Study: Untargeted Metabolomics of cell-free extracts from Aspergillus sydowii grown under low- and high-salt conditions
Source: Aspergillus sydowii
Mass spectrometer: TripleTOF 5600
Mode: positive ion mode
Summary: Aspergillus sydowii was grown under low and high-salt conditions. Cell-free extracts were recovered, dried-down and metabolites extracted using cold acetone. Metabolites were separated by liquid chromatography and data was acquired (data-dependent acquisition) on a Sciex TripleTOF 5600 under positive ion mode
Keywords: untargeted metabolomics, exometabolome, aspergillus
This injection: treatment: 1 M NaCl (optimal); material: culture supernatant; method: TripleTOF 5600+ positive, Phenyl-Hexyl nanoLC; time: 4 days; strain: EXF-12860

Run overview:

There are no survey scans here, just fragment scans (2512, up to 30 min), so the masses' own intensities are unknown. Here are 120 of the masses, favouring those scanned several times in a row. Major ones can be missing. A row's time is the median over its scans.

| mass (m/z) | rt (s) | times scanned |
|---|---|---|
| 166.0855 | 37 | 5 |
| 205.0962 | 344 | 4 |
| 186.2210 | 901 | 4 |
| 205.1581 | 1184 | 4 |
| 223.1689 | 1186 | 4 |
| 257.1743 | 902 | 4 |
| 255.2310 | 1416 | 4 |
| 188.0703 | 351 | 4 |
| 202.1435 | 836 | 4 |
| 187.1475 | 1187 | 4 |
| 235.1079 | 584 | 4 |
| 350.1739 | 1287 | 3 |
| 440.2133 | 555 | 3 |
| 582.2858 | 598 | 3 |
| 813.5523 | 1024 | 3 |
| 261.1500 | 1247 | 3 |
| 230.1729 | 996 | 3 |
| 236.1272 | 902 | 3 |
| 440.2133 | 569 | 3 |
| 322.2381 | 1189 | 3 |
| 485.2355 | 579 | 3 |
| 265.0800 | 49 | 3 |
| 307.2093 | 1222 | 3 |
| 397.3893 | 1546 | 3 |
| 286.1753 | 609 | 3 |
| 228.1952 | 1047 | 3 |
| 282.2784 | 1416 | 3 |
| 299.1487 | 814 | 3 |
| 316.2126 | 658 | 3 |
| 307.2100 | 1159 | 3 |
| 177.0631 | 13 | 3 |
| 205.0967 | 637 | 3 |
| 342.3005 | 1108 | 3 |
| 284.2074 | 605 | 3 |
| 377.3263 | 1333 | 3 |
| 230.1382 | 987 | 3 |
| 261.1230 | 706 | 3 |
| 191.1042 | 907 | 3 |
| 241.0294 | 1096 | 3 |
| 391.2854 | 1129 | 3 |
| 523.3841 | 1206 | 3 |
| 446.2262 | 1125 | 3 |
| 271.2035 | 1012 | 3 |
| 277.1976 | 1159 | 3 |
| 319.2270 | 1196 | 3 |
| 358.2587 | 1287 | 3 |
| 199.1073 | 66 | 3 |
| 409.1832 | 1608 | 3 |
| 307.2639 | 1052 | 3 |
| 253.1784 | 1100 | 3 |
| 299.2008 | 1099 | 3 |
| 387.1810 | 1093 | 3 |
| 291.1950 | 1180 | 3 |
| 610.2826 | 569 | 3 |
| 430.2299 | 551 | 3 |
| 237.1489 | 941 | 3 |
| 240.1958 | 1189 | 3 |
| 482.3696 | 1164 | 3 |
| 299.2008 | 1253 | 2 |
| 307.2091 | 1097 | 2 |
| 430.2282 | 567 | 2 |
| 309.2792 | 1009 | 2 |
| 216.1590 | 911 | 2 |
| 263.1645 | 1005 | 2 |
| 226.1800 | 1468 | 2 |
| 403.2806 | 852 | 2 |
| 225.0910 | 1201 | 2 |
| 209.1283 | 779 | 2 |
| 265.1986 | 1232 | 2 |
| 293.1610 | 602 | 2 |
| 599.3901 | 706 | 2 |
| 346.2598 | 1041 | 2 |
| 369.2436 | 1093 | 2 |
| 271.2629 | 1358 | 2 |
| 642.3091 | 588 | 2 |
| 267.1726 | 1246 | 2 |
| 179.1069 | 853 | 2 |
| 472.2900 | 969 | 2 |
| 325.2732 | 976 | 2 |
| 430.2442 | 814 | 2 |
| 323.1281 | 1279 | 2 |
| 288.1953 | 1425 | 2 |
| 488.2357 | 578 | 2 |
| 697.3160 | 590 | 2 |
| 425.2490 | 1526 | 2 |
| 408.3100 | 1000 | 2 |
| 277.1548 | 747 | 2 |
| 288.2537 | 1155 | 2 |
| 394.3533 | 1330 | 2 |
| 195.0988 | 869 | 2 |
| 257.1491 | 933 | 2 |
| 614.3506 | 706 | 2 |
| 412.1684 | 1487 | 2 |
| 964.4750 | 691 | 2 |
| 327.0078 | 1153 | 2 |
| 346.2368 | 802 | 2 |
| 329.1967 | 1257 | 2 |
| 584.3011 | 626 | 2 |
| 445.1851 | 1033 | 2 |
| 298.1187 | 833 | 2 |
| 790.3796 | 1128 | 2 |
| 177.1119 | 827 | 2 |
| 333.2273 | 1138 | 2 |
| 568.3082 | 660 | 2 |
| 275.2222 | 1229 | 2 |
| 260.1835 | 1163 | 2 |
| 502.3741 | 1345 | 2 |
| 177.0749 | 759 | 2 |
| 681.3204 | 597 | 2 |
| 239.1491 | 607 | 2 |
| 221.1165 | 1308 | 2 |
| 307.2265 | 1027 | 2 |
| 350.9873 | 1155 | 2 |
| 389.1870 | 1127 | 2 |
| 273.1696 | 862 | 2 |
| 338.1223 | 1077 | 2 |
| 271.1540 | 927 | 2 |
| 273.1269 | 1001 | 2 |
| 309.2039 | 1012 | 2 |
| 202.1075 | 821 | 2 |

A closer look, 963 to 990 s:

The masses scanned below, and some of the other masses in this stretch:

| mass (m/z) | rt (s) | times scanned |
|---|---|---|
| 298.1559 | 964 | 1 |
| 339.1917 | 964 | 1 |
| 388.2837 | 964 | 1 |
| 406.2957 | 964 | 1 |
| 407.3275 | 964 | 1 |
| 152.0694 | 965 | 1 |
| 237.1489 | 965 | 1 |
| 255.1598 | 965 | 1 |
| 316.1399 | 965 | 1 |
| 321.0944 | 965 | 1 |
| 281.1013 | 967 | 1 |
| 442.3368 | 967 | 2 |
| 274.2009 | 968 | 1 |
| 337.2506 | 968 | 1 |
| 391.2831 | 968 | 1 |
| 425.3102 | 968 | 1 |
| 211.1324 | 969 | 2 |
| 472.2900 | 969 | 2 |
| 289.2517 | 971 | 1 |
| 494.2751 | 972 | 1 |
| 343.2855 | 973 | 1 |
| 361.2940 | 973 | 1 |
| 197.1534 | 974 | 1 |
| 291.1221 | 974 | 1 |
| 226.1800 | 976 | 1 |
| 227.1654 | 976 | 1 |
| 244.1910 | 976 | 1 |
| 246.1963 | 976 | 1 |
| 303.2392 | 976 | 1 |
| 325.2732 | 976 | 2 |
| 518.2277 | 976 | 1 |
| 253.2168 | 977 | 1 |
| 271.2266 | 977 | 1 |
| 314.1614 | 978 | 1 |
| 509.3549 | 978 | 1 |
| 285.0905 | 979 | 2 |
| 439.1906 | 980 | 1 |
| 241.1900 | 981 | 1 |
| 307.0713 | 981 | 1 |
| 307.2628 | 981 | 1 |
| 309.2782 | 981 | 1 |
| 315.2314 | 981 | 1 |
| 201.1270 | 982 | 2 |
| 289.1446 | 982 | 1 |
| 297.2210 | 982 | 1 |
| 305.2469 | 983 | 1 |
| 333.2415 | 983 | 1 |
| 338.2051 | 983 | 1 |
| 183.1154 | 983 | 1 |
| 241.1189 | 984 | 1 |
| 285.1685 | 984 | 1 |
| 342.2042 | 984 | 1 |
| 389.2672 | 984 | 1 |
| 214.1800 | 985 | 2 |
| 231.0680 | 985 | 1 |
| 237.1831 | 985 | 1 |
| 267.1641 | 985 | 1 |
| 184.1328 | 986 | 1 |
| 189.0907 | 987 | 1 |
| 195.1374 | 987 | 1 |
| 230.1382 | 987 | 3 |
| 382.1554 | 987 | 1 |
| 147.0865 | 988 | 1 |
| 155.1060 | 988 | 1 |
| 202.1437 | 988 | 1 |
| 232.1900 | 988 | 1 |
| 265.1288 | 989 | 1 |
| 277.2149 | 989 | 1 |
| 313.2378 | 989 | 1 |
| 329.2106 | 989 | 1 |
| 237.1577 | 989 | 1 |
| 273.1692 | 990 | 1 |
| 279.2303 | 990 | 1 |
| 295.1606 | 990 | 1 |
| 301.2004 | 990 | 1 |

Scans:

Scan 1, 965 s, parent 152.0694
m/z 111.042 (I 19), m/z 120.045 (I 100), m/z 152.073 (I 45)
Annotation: Tentatively Methyl anthranilate, COC(=O)c1ccccc1N (C8H9NO2, [M+H]+). Estimated probability 0.52.
Candidates for C8H9NO2 [M+H]+, with the chance of each: Methyl anthranilate, COC(=O)c1ccccc1N, p=0.52; Methyl 4-aminobenzoate, COC(=O)c1ccc(N)cc1, p=0.03; other, p=0.45
Peak assignments: 120.045 C7H6NO+

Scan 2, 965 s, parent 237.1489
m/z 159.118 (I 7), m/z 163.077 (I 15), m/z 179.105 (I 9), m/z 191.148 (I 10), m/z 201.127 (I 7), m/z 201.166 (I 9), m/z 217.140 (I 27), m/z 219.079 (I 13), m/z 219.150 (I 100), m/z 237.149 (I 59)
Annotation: Best ion formula, uncertain: C14H21O3+. Some main peaks are unassigned, so the spectrum may be mixed.

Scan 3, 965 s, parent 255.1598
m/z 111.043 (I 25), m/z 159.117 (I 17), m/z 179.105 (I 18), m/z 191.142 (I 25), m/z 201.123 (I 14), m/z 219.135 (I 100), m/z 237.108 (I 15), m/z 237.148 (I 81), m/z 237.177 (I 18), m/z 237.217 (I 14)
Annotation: Likely formula C14H22O4 ([M+H]+, ion C14H23O4+).

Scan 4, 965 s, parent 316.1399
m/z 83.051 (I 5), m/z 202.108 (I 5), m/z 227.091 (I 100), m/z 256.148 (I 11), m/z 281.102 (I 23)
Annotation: Best ion formula, uncertain: C14H22NO7+. Another ion of the same compound would help confirm this. Estimated probability 0.61.
Peak assignments: 202.108 C9H16NO4+; 227.091 C11H15O5+; 281.102 C14H17O6+

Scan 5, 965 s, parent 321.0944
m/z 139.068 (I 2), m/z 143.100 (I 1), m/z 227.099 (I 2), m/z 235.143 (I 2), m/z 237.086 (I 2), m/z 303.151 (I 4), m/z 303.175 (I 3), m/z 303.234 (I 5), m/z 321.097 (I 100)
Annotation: Best ion formula, uncertain: C14H18NaO7+. Another ion of the same compound would help confirm this.

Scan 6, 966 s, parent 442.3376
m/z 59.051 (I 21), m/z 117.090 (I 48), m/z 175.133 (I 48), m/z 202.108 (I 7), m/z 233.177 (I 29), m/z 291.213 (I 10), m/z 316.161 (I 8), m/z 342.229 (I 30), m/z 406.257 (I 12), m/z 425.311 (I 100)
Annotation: [M+NH4]+ of C21H44O8; probably PPG (7), CC(O)COC(C)COC(C)COC(C)COC(C)COC(C)COC(C)CO or a near isomer. Estimated probability 0.74.
Candidates for C21H44O8 [M+NH4]+, with the chance of each: PPG (7), CC(O)COC(C)COC(C)COC(C)COC(C)COC(C)COC(C)CO, p=0.39; CC(O)COCC(C)OCC(C)OCC(C)OCC(C)OCC(C)OCC(C)O, p=0.07; OCCCOCCCOCCCOCCCOCCCOCCCOCCCO, p=0.06; other, p=0.48
Peak assignments: 117.090 C6H13O2+; 175.133 C9H19O3+; 202.108 C9H16NO4+; 233.177 C12H25O4+; 425.311 C21H45O8+

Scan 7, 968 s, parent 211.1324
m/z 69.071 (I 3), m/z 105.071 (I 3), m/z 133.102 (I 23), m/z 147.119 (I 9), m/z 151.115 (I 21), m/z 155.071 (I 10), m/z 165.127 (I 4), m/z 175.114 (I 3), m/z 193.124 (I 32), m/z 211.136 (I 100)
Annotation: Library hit: Jasmonic acid; C12H18O3; [M+H]+; CCC=CCC1C(=O)CCC1CC(=O)O.
Peak assignments: 69.071 C5H9+; 133.102 C10H13+; 155.071 C8H11O3+; 165.127 C11H17O+; 193.124 C12H17O2+

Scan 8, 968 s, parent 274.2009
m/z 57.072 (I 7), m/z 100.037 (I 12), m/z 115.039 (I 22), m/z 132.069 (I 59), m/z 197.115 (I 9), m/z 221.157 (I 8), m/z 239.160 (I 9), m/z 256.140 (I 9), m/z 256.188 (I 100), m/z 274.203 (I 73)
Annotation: Ion formula C14H28NO4+; adduct and structure open. This scan alone may not settle the call.

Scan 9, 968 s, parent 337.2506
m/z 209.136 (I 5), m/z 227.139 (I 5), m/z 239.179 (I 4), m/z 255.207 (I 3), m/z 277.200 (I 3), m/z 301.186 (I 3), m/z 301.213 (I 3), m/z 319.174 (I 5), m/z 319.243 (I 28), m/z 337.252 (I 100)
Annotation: Formula candidates: C24H33O+ 0.77. Assuming C24H33O+: fragments: 319.243 C24H31+, 239.179 C18H23+.

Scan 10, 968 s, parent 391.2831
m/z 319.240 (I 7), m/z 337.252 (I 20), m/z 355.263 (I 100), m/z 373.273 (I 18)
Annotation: Likely formula C24H38O4 ([M+H]+, ion C24H39O4+). Estimated probability 1.00.
Candidates, with the chance of each: 7alpha-hydroxy-3-oxo-5beta-cholan-24-oate, CC(CCC(=O)O)C1CCC2C3C(O)CC4CC(=O)CCC4(C)C3CCC12C as [M+H]+, p=0.24; 12alpha-hydroxy-3-oxo-5beta-cholan-24-oate, CC(CCC(=O)O)C1CCC2C3CCC4CC(=O)CCC4(C)C3CC(O)C12C as [M+H]+, p=0.21; 1alpha-Hydroxy-3-oxo-5beta-cholan-24-oic Acid, CC(CCC(=O)O)C1CCC2C3CCC4CC(=O)CC(O)C4(C)C3CCC12C as [M+H]+, p=0.08; cholic acid, CC(CCC(=O)O)C1CCC2C3C(O)CC4CC(O)CCC4(C)C3CC(O)C12C as [M+H-H2O]+, p=0.07; 6a,12a-Dihydroxylithocholic acid, CC(CCC(=O)O)C1CCC2C3CC(O)C4CC(O)CCC4(C)C3CC(O)C12C as [M+H-H2O]+, p=0.04; other, p=0.36
Peak assignments: 319.240 C24H31+; 337.252 C24H33O+; 355.263 C24H35O2+; 373.273 C24H37O3+

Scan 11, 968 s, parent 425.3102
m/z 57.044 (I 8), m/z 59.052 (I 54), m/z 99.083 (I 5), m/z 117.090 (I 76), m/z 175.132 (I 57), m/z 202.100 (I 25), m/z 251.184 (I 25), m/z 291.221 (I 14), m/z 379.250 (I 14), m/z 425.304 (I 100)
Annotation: Appears at about the same time as scan 6, and the two masses fit one molecule, C21H44O8, as [M+NH4]+ there and [M+H]+ here. From this scan alone: Small ions: 57.044 C2H5N2+.

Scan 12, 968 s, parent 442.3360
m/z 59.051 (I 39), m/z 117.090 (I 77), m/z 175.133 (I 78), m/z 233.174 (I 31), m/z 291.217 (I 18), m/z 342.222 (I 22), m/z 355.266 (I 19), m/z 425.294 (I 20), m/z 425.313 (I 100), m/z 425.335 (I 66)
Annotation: Tentatively PPG (7), CC(O)COC(C)COC(C)COC(C)COC(C)COC(C)COC(C)CO (C21H44O8, [M+NH4]+). Estimated probability 0.56. Class: Organooxygen compounds. This scan alone may not settle the call.
Candidates for C21H44O8 [M+NH4]+, with the chance of each: PPG (7), CC(O)COC(C)COC(C)COC(C)COC(C)COC(C)COC(C)CO, p=0.56; other, p=0.44
Peak assignments: 117.090 C6H13O2+; 175.133 C9H19O3+; 233.174 C12H25O4+; 425.313 C21H45O8+

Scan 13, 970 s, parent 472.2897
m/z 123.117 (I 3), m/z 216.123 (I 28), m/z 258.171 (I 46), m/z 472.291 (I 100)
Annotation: Formula candidates: C24H42NO8+ 0.43.

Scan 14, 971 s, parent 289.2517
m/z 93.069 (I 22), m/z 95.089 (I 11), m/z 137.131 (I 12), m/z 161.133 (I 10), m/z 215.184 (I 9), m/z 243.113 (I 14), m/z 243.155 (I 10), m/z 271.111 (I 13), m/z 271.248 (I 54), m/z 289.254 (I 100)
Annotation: Best ion formula, uncertain: C20H33O+.

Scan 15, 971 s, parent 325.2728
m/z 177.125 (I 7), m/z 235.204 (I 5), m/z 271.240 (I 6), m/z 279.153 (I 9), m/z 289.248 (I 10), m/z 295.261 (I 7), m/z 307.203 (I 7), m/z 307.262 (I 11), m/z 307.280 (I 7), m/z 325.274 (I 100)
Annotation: Best ion formula, uncertain: C20H37O3+.

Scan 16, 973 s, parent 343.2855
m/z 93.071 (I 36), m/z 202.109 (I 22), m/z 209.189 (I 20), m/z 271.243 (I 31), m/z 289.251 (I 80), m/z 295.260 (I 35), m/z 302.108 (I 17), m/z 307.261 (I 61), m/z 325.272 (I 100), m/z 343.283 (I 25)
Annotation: Best ion formula, uncertain: C20H39O4+. Estimated probability 0.83.
Peak assignments: 93.071 C7H9+; 209.189 C14H25O+; 271.243 C20H31+; 289.251 C20H33O+; 307.261 C20H35O2+; 325.272 C20H37O3+; 343.283 C20H39O4+ precursor

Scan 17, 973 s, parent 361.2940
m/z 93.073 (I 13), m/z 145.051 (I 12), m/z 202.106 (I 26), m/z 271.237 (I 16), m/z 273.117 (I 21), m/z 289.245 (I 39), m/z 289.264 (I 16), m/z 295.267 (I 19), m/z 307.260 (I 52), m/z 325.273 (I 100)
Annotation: Best ion formula, uncertain: C20H41O5+.

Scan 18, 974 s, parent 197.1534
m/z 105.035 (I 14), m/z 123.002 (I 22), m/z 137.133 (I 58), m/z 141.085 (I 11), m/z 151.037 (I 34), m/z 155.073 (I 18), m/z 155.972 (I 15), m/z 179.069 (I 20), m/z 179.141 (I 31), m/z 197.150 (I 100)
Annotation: Mass differences fit C2H4O2 to 137.133.

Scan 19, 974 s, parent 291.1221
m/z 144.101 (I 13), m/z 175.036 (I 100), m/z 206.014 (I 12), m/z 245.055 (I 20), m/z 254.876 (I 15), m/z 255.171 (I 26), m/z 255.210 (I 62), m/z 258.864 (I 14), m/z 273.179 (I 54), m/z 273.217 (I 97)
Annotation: No annotation.

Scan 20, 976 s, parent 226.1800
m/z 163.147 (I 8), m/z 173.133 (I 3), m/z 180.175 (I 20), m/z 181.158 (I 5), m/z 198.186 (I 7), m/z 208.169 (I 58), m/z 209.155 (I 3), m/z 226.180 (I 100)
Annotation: Ion formula C13H24NO2+; adduct and structure open. Estimated probability 1.00.
Peak assignments: 163.147 C12H19+; 173.133 C13H17+; 180.175 C12H22N+; 181.158 C12H21O+; 198.186 C12H24NO+; 208.169 C13H22NO+; 209.155 C13H21O2+; 226.180 C13H24NO2+ precursor

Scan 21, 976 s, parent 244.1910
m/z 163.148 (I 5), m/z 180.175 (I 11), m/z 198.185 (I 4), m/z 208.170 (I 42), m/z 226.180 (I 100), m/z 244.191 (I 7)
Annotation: Likely formula C13H25NO3 ([M+H]+, ion C13H26NO3+). Estimated probability 0.97.
Candidates for C13H25NO3 [M+H]+, with the chance of each: 13-amino-13-oxotridecanoic acid, NC(=O)CCCCCCCCCCCC(=O)O (in silico), p=0.08; N-Undecanoylglycine, CCCCCCCCCCC(=O)NCC(=O)O, p=0.05; NCCCC(=O)CCCCCCCCC(=O)O (in silico), p=0.04; other, p=0.83
Peak assignments: 163.148 C12H19+; 180.175 C12H22N+; 198.185 C12H24NO+; 208.170 C13H22NO+; 226.180 C13H24NO2+; 244.191 C13H26NO3+ precursor

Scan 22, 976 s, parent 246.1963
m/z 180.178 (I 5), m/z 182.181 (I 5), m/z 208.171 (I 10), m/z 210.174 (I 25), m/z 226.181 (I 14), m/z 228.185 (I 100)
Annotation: Mass differences fit H2O to 228.185, 2 H2O to 210.174.

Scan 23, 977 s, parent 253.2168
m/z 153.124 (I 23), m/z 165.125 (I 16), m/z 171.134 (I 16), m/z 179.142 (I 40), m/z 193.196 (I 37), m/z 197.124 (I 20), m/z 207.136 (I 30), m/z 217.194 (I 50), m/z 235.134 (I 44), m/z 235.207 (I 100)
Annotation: Best ion formula, uncertain: C16H29O2+.

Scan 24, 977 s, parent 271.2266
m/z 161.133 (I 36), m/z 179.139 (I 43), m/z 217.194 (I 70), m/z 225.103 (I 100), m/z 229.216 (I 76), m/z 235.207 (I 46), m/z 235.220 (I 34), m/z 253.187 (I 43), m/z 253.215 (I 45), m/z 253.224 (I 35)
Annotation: Best ion formula, uncertain: C16H31O3+.

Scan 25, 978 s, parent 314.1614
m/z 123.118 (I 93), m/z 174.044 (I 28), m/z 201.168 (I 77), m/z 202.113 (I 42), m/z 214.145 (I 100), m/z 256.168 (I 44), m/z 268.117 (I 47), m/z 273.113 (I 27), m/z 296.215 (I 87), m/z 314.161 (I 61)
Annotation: Small ions: 123.118 C9H15+.

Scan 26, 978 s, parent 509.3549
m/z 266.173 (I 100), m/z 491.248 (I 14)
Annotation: Elutes with scan 21, and together they fit one molecule, C13H25NO3, as [M+H]+ there and [2M+Na]+ here. So this ion is probably C26H50N2NaO6+.

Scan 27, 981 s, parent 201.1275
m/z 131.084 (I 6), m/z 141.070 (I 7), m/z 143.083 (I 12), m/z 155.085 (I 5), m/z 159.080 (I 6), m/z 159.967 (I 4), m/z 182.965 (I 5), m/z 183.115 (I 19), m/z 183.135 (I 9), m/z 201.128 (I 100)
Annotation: Best ion formula, uncertain: C14H17O+. This scan alone may not settle the call.

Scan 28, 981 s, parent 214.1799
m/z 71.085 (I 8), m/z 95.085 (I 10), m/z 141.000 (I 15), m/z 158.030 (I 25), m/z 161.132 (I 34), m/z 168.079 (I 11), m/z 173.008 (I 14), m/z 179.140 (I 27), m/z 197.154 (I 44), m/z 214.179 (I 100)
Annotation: Best ion formula, uncertain: C12H24NO2+. This scan alone may not settle the call. Estimated probability 0.90.
Peak assignments: 71.085 C5H11+; 95.085 C7H11+; 161.132 C12H17+; 197.154 C12H21O2+; 214.179 C12H24NO2+ precursor

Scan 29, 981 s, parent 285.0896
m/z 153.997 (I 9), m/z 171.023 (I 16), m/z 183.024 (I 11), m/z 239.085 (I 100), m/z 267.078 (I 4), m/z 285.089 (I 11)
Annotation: Likely formula C12H16N2O4S ([M+H]+, ion C12H17N2O4S+). Estimated probability 0.99.
Candidates for C12H16N2O4S [M+H]+, with the chance of each: CCC(C)C(NC(=O)c1cc(C(N)=O)cs1)C(=O)O, p=0.19; 3-methyl-2-[(2-nitrophenyl)sulfanylamino]pentanoic acid, CCC(C)C(NSc1ccccc1[N+](=O)[O-])C(=O)O, p=0.12; other, p=0.69
Peak assignments: 153.997 C6H4NO2S+; 171.023 C6H7N2O2S+; 183.024 C7H7N2O2S+; 239.085 C11H15N2O2S+; 267.078 C12H15N2O3S+; 285.089 C12H17N2O4S+ precursor

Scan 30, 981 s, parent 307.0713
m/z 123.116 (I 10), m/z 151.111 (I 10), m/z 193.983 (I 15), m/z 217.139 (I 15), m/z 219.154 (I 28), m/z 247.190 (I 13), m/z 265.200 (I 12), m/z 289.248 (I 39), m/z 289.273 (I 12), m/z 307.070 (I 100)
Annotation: Appears at about the same time as scan 29, and together they fit one molecule, C12H16N2O4S, as [M+H]+ there and [M+Na]+ here. That would make the ion C12H16N2NaO4S+.

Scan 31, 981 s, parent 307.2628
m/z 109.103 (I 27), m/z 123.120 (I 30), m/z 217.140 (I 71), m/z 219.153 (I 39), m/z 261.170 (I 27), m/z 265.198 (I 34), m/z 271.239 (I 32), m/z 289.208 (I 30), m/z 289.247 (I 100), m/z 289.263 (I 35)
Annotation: Ion formula C20H35O2+; adduct and structure open.

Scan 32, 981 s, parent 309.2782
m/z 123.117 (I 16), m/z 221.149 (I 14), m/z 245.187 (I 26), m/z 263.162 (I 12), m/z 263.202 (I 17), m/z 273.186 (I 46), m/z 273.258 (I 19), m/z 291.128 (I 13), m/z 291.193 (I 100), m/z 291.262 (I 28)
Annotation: Best ion formula, uncertain: C20H37O2+. Some main peaks are unassigned, so the spectrum may be mixed.

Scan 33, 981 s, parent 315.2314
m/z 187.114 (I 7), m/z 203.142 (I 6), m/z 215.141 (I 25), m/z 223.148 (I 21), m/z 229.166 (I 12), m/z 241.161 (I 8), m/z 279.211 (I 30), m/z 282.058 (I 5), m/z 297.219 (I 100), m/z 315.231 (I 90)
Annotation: Likely formula C21H30O2 ([M+H]+, ion C21H31O2+). Estimated probability 0.72.
Candidates, with the chance of each: 16-Dehydropregnenolone, CC(=O)C1=CCC2C3CC=C4CC(O)CCC4(C)C3CCC12C as [M+H]+, p=0.31; Alfaxalone, CC(=O)C1CCC2C3CCC4CC(O)CCC4(C)C3C(=O)CC12C as [M+H-H2O]+, p=0.10; other, p=0.59
Peak assignments: 187.114 C13H15O+; 203.142 C14H19O+; 241.161 C17H21O+; 279.211 C21H27+; 297.219 C21H29O+; 315.231 C21H31O2+ precursor

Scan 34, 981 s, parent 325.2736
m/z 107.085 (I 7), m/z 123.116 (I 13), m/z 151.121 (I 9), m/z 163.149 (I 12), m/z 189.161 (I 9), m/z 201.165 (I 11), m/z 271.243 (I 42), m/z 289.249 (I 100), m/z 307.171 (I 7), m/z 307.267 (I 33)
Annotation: Best ion formula, uncertain: C20H37O3+. This scan alone may not settle the call.

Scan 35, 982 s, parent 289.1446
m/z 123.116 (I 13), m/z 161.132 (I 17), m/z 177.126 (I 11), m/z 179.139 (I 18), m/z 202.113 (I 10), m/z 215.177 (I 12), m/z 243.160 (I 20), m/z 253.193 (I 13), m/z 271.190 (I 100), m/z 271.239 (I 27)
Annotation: No annotation.

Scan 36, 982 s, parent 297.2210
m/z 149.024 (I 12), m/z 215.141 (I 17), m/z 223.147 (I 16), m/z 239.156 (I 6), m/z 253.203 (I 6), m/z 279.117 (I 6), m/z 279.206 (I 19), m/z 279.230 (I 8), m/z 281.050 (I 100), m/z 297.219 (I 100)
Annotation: Appears at about the same time as scan 33, and together they fit one molecule, C21H30O2, as [M+H]+ there and [M+H-H2O]+ here. Without that clue: Reads as siloxane background ion. This scan alone may not settle the call. Estimated probability 0.93.

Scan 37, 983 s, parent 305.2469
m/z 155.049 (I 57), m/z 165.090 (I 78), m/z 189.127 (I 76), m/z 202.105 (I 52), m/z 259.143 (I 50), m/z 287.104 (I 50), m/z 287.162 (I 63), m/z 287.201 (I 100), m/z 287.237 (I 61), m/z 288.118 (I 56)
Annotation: Best ion formula, uncertain: C20H33O2+.

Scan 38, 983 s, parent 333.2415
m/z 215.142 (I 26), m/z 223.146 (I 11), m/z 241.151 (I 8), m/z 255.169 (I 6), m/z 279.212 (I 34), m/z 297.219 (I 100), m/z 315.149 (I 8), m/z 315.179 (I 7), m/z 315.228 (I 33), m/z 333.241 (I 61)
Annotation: Likely formula C21H32O3 ([M+H]+, ion C21H33O3+). Estimated probability 0.90. Class: Steroids and steroid derivatives.
Candidates for C21H32O3 [M+H]+, with the chance of each: 17alpha-hydroxypregnenolone, CC(=O)C1(O)CCC2C3CC=C4CC(O)CCC4(C)C3CCC21C, p=0.11; other, p=0.89
Peak assignments: 215.142 C15H19O+; 279.212 C21H27+; 297.219 C21H29O+; 333.241 C21H33O3+ precursor

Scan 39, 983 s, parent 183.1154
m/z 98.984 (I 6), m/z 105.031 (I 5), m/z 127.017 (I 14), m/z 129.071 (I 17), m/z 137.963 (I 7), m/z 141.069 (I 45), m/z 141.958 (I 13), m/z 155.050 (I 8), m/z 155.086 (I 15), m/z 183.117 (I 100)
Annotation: Formula candidates: C14H15+ 0.65. Assuming C14H15+: assigned product ions: 155.086 C12H11+, 141.069 C11H9+, 129.071 C10H9+. Mass differences fit C3H6 to 141.069.

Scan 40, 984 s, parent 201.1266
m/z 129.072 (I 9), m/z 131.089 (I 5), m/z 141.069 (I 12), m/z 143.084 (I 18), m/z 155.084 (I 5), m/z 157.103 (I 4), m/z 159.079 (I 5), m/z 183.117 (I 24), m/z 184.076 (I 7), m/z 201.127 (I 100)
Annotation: Best ion formula, uncertain: C14H17O+.

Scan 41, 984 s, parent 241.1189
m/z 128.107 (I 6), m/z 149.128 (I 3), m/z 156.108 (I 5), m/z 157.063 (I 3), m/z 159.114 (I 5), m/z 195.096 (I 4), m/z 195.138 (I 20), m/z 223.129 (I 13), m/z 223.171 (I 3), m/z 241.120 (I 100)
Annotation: Not annotated.

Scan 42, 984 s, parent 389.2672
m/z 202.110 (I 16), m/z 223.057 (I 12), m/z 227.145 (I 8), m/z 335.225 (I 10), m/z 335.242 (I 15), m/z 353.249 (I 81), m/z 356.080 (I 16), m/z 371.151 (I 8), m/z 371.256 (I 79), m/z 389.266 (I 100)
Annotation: Best ion formula, uncertain: C24H37O4+. Estimated probability 0.67.
Candidates for C24H36O4 [M+H]+, with the chance of each: 3beta-Hydroxy-11-oxo-5beta-chol-8-en-24-oic Acid, CC(CCC(=O)O)C1CCC2C3=C(C(=O)CC21C)C1(C)CCC(O)CC1CC3, p=0.07; 3,12-Diketocholanic acid, CC(CCC(=O)O)C1CCC2C3CCC4CC(=O)CCC4(C)C3CC(=O)C12C, p=0.07; 3alpha-Hydroxy-15-oxo-5beta-chol-8-en-24-oic Acid, CC(CCC(=O)O)C1CC(=O)C2C3=C(CCC21C)C1(C)CCC(O)CC1CC3, p=0.06; other, p=0.80
Peak assignments: 227.145 C16H19O+; 335.225 C20H31O4+; 353.249 C24H33O2+; 371.256 C24H35O3+; 389.266 C24H37O4+ precursor

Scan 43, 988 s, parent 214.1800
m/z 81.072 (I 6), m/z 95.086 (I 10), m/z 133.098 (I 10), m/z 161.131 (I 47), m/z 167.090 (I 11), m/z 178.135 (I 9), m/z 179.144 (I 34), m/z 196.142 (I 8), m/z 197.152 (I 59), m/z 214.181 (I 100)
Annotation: Best ion formula, uncertain: C12H24NO2+. This scan alone may not settle the call. Estimated probability 0.90.
Peak assignments: 95.086 C7H11+; 161.131 C12H17+; 179.144 C12H19O+; 214.181 C12H24NO2+ precursor

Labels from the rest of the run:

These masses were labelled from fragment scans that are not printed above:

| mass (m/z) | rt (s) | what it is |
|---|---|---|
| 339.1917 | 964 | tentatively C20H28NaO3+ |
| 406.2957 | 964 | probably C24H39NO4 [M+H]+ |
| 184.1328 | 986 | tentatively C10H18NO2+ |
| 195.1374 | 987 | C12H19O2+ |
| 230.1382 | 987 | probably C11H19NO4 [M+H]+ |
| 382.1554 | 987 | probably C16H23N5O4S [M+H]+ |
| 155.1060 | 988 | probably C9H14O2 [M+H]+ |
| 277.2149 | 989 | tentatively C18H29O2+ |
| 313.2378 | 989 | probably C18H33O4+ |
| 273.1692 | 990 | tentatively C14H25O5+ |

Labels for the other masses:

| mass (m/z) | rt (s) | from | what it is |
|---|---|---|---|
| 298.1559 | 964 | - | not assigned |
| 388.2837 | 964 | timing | probably [M+H-H2O]+ of the molecule that gives 406.2957 (C24H39NO4) |
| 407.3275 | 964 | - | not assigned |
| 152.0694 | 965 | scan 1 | tentatively Methyl anthranilate, C8H9NO2 [M+H]+ |
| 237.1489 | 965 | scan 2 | tentatively C14H21O3+ (the spectrum may be mixed) |
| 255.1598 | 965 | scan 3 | probably C14H22O4 [M+H]+ |
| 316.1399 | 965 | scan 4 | tentatively C14H22NO7+ |
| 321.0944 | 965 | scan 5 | tentatively C14H18NaO7+ |
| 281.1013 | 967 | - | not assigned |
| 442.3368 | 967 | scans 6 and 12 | likely PPG (7) or an isomer, C21H44O8 [M+NH4]+, usually a lab contaminant |
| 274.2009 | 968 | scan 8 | probably C14H28NO4+ |
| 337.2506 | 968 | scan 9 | not assigned |
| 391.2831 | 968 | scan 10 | probably C24H38O4 [M+H]+ |
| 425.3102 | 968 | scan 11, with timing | probably [M+H]+ of the molecule that gives 442.3368 (likely PPG (7) or an isomer), usually a lab contaminant |
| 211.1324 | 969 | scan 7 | putatively Jasmonic acid, C12H18O3 [M+H]+ |
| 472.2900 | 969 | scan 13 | not assigned |
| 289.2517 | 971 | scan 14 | tentatively C20H33O+ |
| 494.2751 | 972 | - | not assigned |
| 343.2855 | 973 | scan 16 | tentatively C20H39O4+ |
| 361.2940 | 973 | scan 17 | tentatively C20H41O5+ |
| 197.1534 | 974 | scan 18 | not assigned |
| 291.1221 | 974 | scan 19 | not assigned |
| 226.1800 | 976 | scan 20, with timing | probably [M+H-H2O]+ of the molecule that gives 244.1910 (C13H25NO3) |
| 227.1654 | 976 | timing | probably [M+H-NH3]+ of the molecule that gives 244.1910 (C13H25NO3) |
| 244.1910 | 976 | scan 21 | probably C13H25NO3 [M+H]+ |
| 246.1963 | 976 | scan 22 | not assigned |
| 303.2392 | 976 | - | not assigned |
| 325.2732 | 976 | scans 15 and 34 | tentatively C20H37O3+ |
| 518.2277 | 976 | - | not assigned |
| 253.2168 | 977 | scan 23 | tentatively C16H29O2+ |
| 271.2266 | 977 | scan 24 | tentatively C16H31O3+ |
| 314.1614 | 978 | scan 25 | not assigned |
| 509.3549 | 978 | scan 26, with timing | probably [2M+Na]+ of the molecule that gives 244.1910 (C13H25NO3) |
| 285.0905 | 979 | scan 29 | probably C12H16N2O4S [M+H]+ |
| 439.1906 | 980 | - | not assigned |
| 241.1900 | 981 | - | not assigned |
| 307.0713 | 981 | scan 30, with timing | probably [M+Na]+ of the molecule that gives 285.0905 (C12H16N2O4S) |
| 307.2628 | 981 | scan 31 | probably C20H35O2+ |
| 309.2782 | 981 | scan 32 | tentatively C20H37O2+ (the spectrum may be mixed) |
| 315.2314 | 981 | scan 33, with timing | probably [M+H-H2O]+ of the molecule that gives 333.2415 (C21H32O3) |
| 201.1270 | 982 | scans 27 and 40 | tentatively C14H17O+ |
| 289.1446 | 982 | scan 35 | not assigned |
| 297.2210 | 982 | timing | probably [M+H-2H2O]+ of the molecule that gives 333.2415 (C21H32O3) |
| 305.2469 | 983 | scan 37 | tentatively C20H33O2+ |
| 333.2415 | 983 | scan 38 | probably C21H32O3 [M+H]+ |
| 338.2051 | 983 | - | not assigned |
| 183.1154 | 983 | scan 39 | not assigned |
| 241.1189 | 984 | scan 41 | not assigned |
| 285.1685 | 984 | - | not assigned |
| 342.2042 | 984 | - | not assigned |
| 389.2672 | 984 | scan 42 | tentatively C24H37O4+ |
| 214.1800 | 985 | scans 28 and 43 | tentatively C12H24NO2+ |
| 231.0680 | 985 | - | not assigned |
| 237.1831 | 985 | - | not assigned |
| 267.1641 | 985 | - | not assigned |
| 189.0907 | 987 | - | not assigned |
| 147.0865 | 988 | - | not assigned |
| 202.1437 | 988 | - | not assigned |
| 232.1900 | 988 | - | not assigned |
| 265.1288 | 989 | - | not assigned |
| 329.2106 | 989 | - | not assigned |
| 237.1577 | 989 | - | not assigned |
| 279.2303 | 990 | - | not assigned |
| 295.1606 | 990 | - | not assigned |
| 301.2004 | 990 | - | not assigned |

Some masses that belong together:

- At 964 s, 2 masses probably come from one molecule, C24H39NO4: 406.2957 [M+H]+ and 388.2837 [M+H-H2O]+.
- At 967 s, 2 masses probably come from one molecule, likely PPG (7) or an isomer (C21H44O8), usually a lab contaminant: 442.3368 [M+NH4]+ and 425.3102 [M+H]+.
- At 976 s, 4 masses probably come from one molecule, C13H25NO3: 244.1910 [M+H]+, 226.1800 [M+H-H2O]+, 509.3549 [2M+Na]+ and 227.1654 [M+H-NH3]+.
- At 979 s, 2 masses probably come from one molecule, C12H16N2O4S: 285.0905 [M+H]+ and 307.0713 [M+Na]+.
- At 983 s, 3 masses probably come from one molecule, C21H32O3: 333.2415 [M+H]+, 315.2314 [M+H-H2O]+ and 297.2210 [M+H-2H2O]+.